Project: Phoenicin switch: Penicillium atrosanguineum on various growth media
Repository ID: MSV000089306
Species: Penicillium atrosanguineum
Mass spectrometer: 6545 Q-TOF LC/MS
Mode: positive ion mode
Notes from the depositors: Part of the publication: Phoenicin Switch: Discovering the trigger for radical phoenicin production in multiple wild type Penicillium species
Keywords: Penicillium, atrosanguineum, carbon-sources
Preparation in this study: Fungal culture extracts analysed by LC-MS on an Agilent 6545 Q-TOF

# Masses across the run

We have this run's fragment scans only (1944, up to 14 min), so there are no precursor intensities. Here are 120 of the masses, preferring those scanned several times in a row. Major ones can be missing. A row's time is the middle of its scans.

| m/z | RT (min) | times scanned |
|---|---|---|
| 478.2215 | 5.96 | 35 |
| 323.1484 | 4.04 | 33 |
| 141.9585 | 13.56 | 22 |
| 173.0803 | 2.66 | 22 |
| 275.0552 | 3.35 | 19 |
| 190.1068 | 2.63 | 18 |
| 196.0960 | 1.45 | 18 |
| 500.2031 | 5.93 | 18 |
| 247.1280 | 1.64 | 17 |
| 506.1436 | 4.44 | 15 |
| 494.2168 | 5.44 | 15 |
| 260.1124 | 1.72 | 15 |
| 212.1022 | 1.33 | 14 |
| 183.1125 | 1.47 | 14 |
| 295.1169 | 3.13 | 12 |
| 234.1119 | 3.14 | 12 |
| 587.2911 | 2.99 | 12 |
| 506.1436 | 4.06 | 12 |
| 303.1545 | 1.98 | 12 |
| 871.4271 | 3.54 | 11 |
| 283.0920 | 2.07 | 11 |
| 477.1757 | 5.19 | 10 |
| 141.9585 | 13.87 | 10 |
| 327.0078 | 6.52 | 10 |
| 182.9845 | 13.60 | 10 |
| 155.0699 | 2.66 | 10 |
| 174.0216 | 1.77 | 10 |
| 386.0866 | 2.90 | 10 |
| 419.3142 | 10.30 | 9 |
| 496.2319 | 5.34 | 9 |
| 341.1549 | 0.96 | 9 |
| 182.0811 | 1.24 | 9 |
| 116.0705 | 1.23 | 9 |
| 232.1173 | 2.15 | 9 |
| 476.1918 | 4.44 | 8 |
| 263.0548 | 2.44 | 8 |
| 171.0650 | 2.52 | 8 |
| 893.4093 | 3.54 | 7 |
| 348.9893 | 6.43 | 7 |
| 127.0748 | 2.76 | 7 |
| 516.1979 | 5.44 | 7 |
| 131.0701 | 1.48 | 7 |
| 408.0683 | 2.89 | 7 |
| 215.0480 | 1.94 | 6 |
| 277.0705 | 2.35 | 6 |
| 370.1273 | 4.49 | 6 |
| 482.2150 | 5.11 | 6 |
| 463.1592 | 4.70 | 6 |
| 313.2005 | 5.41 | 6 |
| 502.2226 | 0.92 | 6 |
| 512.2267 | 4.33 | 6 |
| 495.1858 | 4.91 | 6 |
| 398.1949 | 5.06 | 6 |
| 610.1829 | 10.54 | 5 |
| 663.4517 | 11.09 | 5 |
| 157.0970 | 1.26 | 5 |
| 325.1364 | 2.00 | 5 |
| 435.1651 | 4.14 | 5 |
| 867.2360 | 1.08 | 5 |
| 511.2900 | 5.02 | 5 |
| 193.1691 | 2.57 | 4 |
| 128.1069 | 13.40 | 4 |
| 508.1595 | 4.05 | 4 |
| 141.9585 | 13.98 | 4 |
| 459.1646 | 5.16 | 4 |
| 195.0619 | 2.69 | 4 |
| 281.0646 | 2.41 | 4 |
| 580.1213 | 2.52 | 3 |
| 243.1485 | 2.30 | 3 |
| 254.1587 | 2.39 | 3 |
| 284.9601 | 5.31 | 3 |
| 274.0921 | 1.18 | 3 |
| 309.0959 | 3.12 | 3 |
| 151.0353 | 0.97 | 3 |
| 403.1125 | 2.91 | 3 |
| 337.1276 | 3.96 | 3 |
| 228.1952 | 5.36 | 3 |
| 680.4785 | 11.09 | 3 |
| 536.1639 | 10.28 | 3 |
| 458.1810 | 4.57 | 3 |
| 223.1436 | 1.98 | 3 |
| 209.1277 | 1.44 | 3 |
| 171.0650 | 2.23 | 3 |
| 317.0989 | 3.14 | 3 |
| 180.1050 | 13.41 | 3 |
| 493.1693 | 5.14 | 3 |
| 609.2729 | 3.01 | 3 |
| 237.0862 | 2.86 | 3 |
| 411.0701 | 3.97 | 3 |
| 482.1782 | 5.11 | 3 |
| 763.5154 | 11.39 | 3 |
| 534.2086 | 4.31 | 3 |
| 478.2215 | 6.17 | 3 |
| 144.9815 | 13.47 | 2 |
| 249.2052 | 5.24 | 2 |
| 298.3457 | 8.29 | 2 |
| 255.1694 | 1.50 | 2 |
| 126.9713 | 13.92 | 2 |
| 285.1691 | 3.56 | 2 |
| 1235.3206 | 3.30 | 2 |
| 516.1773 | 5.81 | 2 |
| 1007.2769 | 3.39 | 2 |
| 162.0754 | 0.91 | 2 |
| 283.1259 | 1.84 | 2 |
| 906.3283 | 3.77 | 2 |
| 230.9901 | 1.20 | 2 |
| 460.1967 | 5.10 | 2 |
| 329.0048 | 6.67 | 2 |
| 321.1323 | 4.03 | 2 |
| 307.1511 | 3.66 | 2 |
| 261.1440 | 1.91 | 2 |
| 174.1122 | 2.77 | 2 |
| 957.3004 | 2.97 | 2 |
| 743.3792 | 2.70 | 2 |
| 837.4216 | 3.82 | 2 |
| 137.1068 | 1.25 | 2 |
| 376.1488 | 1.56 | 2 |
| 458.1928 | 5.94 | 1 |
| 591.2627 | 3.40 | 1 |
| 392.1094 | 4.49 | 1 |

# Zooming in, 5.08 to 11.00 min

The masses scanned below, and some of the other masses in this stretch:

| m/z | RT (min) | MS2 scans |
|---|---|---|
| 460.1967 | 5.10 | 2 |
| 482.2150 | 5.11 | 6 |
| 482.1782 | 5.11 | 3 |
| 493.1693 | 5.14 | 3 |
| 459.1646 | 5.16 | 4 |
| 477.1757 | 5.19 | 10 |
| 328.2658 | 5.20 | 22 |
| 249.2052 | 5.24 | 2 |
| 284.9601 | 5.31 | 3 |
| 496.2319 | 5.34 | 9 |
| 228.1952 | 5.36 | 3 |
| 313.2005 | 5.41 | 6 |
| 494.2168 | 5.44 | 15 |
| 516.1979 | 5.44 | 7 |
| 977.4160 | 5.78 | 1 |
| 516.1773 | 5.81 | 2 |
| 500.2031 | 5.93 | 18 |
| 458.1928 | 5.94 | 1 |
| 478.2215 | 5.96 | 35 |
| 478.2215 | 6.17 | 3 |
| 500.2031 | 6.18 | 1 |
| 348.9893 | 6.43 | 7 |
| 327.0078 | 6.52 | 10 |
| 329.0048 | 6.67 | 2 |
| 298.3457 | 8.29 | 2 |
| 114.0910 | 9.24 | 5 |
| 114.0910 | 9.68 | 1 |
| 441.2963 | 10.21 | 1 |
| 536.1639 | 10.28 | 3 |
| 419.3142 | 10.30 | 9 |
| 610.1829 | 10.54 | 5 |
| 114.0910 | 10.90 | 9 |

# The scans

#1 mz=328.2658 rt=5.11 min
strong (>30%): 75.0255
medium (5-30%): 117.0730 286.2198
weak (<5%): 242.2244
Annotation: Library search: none. Tentative formulas, best first: C19H38NOS+, score 0.35. Neutral losses: C3H6 to 286.2198.

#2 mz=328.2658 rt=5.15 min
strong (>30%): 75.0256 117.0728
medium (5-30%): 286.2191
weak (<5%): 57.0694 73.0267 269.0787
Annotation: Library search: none. Tentative formulas, best first: C19H38NOS+, score 0.36. Neutral losses: C3H6 to 286.2191.

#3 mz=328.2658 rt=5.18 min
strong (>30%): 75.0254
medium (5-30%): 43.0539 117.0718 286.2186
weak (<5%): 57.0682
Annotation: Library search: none. No formula scored well. Neutral losses: C3H6 to 286.2186. Low-mass fragments fit 43.0539 C3H7+.

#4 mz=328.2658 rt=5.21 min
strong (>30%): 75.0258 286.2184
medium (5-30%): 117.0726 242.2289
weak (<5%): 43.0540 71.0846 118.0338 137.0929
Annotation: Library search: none. Tentative formulas, best first: C19H38NOS+, score 0.52. If right, neutral C19H37NOS, [M+H]+. If C19H38NOS+: fragment formulas: 286.2184 C16H32NOS+, 117.0726 C6H13S+, 75.0258 C3H7S+. Neutral losses: C3H6 to 286.2184.

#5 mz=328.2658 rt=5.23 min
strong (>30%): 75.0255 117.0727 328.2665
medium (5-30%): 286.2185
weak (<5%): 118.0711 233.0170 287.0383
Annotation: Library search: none. Tentative formulas, best first: C19H38NOS+, score 0.51. If right, neutral C19H37NOS, [M+H]+. If C19H38NOS+: assigned ions: 286.2185 C16H32NOS+, 117.0727 C6H13S+, 75.0255 C3H7S+. Neutral losses: C3H6 to 286.2185.

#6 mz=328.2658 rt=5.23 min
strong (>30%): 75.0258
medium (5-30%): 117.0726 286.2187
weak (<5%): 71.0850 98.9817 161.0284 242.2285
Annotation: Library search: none. Tentative formulas, best first: C19H38NOS+, score 0.46. Neutral losses: C3H6 to 286.2187.

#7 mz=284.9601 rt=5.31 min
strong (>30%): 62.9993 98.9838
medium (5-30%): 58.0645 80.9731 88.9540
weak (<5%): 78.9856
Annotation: Likely Tris(2-chloroethyl) phosphate, O=P(OCCCl)(OCCCl)OCCCl (C6H12Cl3O4P, [M+H]+).
Ranked candidates for C6H12Cl3O4P [M+H]+: Tris(2-chloroethyl) phosphate, O=P(OCCCl)(OCCCl)OCCCl, p=83% | other, p=17%

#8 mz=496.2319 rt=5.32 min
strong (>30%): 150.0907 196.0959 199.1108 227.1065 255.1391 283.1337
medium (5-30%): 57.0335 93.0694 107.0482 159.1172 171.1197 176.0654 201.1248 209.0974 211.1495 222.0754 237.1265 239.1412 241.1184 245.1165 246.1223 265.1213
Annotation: Fragments: 227.1065 C15H15O2+, 199.1108 C14H15O+. Tentative composition C28H34NO7+.

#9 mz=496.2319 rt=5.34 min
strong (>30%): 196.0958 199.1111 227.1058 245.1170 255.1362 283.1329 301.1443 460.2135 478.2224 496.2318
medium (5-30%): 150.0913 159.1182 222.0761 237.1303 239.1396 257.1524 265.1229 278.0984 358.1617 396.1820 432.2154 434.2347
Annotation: Assigned ions: 245.1170 C15H17O3+, 227.1058 C15H15O2+, 199.1111 C14H15O+, 196.0958 C10H14NO3+. The ion is C28H34NO7+.

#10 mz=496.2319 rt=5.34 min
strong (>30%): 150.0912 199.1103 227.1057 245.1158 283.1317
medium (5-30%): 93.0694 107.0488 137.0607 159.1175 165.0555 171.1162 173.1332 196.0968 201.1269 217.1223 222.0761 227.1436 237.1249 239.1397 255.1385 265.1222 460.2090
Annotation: Assigned ions: 283.1317 C18H19O3+, 227.1057 C15H15O2+, 199.1103 C14H15O+, 150.0912 C9H12NO+. Tentative composition C28H34NO7+.

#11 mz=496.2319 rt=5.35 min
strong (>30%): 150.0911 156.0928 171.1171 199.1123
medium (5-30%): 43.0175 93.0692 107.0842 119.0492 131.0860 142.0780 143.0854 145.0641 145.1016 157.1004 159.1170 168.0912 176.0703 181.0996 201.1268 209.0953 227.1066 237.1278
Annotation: Fragments: 227.1066 C15H15O2+, 171.1171 C13H15+, 150.0911 C9H12NO+. Ion C28H34NO7+, likely [M+H]+ of C28H33NO7; structure open.

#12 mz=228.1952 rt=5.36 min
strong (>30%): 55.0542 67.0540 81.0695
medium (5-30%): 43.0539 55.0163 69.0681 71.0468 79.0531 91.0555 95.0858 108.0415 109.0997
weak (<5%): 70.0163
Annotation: The ion is C13H26NO2+. This scan alone may not settle the call.

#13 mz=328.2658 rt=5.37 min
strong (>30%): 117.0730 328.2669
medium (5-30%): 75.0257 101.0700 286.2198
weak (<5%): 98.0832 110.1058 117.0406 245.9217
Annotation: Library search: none. Tentative formulas, best first: C19H38NOS+, score 0.36. Neutral losses: C3H6 to 286.2198.

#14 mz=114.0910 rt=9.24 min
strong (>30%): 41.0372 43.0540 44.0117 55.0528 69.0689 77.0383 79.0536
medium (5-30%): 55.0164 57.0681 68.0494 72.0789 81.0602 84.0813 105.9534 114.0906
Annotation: Likely Caprolactam, OC1=NCCCCC1 (C6H11NO, [M+H]+). This scan alone may not settle the call.
Ranked candidates for C6H11NO [M+H]+: Caprolactam, OC1=NCCCCC1, p=76% | Cyclohexanone oxime, ON=C1CCCCC1, p=8% | other, p=16%

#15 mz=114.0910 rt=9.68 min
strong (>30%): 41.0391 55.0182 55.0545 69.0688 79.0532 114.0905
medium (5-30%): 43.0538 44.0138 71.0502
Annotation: Ion C6H12NO+, likely [M+H]+ of C6H11NO; structure open.

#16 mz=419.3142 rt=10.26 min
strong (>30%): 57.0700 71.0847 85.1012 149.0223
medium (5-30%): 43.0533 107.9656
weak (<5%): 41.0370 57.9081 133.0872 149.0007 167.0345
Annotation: Peaks explained: 149.0223 C8H5O3+, 85.1012 C6H13+, 71.0847 C5H11+. Ion C26H43O4+, likely [M+H]+ of C26H42O4; structure open.

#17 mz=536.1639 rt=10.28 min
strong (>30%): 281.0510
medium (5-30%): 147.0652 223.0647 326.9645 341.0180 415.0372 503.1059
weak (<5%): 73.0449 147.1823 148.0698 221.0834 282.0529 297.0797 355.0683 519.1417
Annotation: Likely siloxane background ion.

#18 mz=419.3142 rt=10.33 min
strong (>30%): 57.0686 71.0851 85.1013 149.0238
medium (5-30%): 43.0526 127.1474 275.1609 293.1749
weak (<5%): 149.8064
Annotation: Likely Diisononyl phthalate, CC(C)CCCCCCOC(=O)c1ccccc1C(=O)OCCCCCCC(C)C or a close isomer (C26H42O4, [M+H]+). Likely class: Benzene and substituted derivatives. This scan alone may not settle the call.

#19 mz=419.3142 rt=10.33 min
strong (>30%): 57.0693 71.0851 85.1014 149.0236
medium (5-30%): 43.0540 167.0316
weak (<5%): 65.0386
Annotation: Ion C26H43O4+, likely [M+H]+ of C26H42O4; structure open.

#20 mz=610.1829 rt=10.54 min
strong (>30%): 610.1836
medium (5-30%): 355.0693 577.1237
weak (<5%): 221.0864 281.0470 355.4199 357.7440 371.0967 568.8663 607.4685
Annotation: Likely siloxane background ion. This scan alone may not settle the call.

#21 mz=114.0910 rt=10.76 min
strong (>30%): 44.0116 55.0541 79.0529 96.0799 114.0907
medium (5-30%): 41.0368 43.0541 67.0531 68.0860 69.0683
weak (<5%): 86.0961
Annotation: The ion is C6H12NO+. This scan alone may not settle the call.

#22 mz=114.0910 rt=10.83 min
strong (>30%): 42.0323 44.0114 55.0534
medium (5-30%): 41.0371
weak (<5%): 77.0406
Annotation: The ion is C6H12NO+. Some main peaks are unassigned, so the spectrum may be mixed.

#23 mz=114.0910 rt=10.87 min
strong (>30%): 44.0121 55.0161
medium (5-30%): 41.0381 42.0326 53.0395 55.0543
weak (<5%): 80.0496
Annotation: Fragments: 55.0543 C4H7+, 44.0121 CH2NO+, 41.0381 C3H5+. Likely Caprolactam, OC1=NCCCCC1 (C6H11NO, [M+H]+). Likely class: Lactams.
Ranked candidates for C6H11NO [M+H]+: Caprolactam, OC1=NCCCCC1, p=82% | hex-5-enamide, C=CCCCC(N)=O, p=5% | other, p=13%

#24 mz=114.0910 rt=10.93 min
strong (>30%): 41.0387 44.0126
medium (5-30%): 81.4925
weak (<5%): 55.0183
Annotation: Peaks explained: 55.0183 C3H3O+, 44.0126 CH2NO+, 41.0387 C3H5+. Likely Caprolactam, OC1=NCCCCC1 (C6H11NO, [M+H]+).
Ranked candidates for C6H11NO [M+H]+: Caprolactam, OC1=NCCCCC1, p=82% | Cyclohexanone oxime, ON=C1CCCCC1, p=3% | other, p=15%

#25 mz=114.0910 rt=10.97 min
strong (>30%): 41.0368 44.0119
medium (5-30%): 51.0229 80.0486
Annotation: Assigned ions: 80.0486 C5H6N+, 51.0229 C4H3+. The ion is C6H12NO+.

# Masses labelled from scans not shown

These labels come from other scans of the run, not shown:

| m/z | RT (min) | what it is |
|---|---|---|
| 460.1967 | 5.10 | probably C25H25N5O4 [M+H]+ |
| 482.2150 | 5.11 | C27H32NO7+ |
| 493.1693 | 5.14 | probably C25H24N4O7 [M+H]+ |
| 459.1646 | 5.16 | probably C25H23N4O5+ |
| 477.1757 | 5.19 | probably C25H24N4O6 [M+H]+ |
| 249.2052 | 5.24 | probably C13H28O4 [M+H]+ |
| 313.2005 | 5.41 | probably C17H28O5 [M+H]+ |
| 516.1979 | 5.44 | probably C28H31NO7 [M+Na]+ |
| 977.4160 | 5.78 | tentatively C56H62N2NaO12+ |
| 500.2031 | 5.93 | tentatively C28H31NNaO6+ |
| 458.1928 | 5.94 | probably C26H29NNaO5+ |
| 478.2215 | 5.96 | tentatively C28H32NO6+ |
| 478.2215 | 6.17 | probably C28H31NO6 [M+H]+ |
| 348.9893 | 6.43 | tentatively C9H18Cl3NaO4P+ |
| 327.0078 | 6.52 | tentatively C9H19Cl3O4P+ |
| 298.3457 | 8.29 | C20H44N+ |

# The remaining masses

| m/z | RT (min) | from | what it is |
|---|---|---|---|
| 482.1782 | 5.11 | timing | probably [M+Na]+ of the molecule that gives 460.1967 (C25H25N5O4) |
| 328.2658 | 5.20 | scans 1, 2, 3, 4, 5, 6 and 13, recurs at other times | not assigned (perhaps background, or a peak's tail) |
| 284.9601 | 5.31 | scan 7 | likely Tris(2-chloroethyl) phosphate, C6H12Cl3O4P [M+H]+, usually a lab contaminant |
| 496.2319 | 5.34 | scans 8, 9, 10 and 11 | probably C28H33NO7 [M+H]+ |
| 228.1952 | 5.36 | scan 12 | probably C13H26NO2+ |
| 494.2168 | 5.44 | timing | probably [M+H]+ of the molecule that gives 516.1979 (C28H31NO7) |
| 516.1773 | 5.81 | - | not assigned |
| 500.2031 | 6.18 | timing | probably [M+Na]+ of the molecule that gives 478.2215 (C28H31NO6) |
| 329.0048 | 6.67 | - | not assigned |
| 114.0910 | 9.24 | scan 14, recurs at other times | likely Caprolactam, C6H11NO [M+H]+, usually a lab contaminant (perhaps background, or a peak's tail) |
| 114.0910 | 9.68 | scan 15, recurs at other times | probably C6H11NO [M+H]+ (perhaps background, or a peak's tail) |
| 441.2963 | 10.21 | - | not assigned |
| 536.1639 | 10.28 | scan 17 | probably a siloxane background ion |
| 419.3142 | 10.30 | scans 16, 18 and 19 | likely Diisononyl phthalate or an isomer, C26H42O4 [M+H]+, usually a lab contaminant |
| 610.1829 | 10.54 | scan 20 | probably a siloxane background ion |
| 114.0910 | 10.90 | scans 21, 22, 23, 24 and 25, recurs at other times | likely Caprolactam, C6H11NO [M+H]+, usually a lab contaminant (perhaps background, or a peak's tail) |

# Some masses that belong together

- At 5.10 min, 2 masses probably come from one molecule, C25H25N5O4: 460.1967 [M+H]+ and 482.1782 [M+Na]+.
- At 5.44 min, 2 masses probably come from one molecule, C28H31NO7: 516.1979 [M+Na]+ and 494.2168 [M+H]+.
- At 6.17 min, 2 masses probably come from one molecule, C28H31NO6: 478.2215 [M+H]+ and 500.2031 [M+Na]+.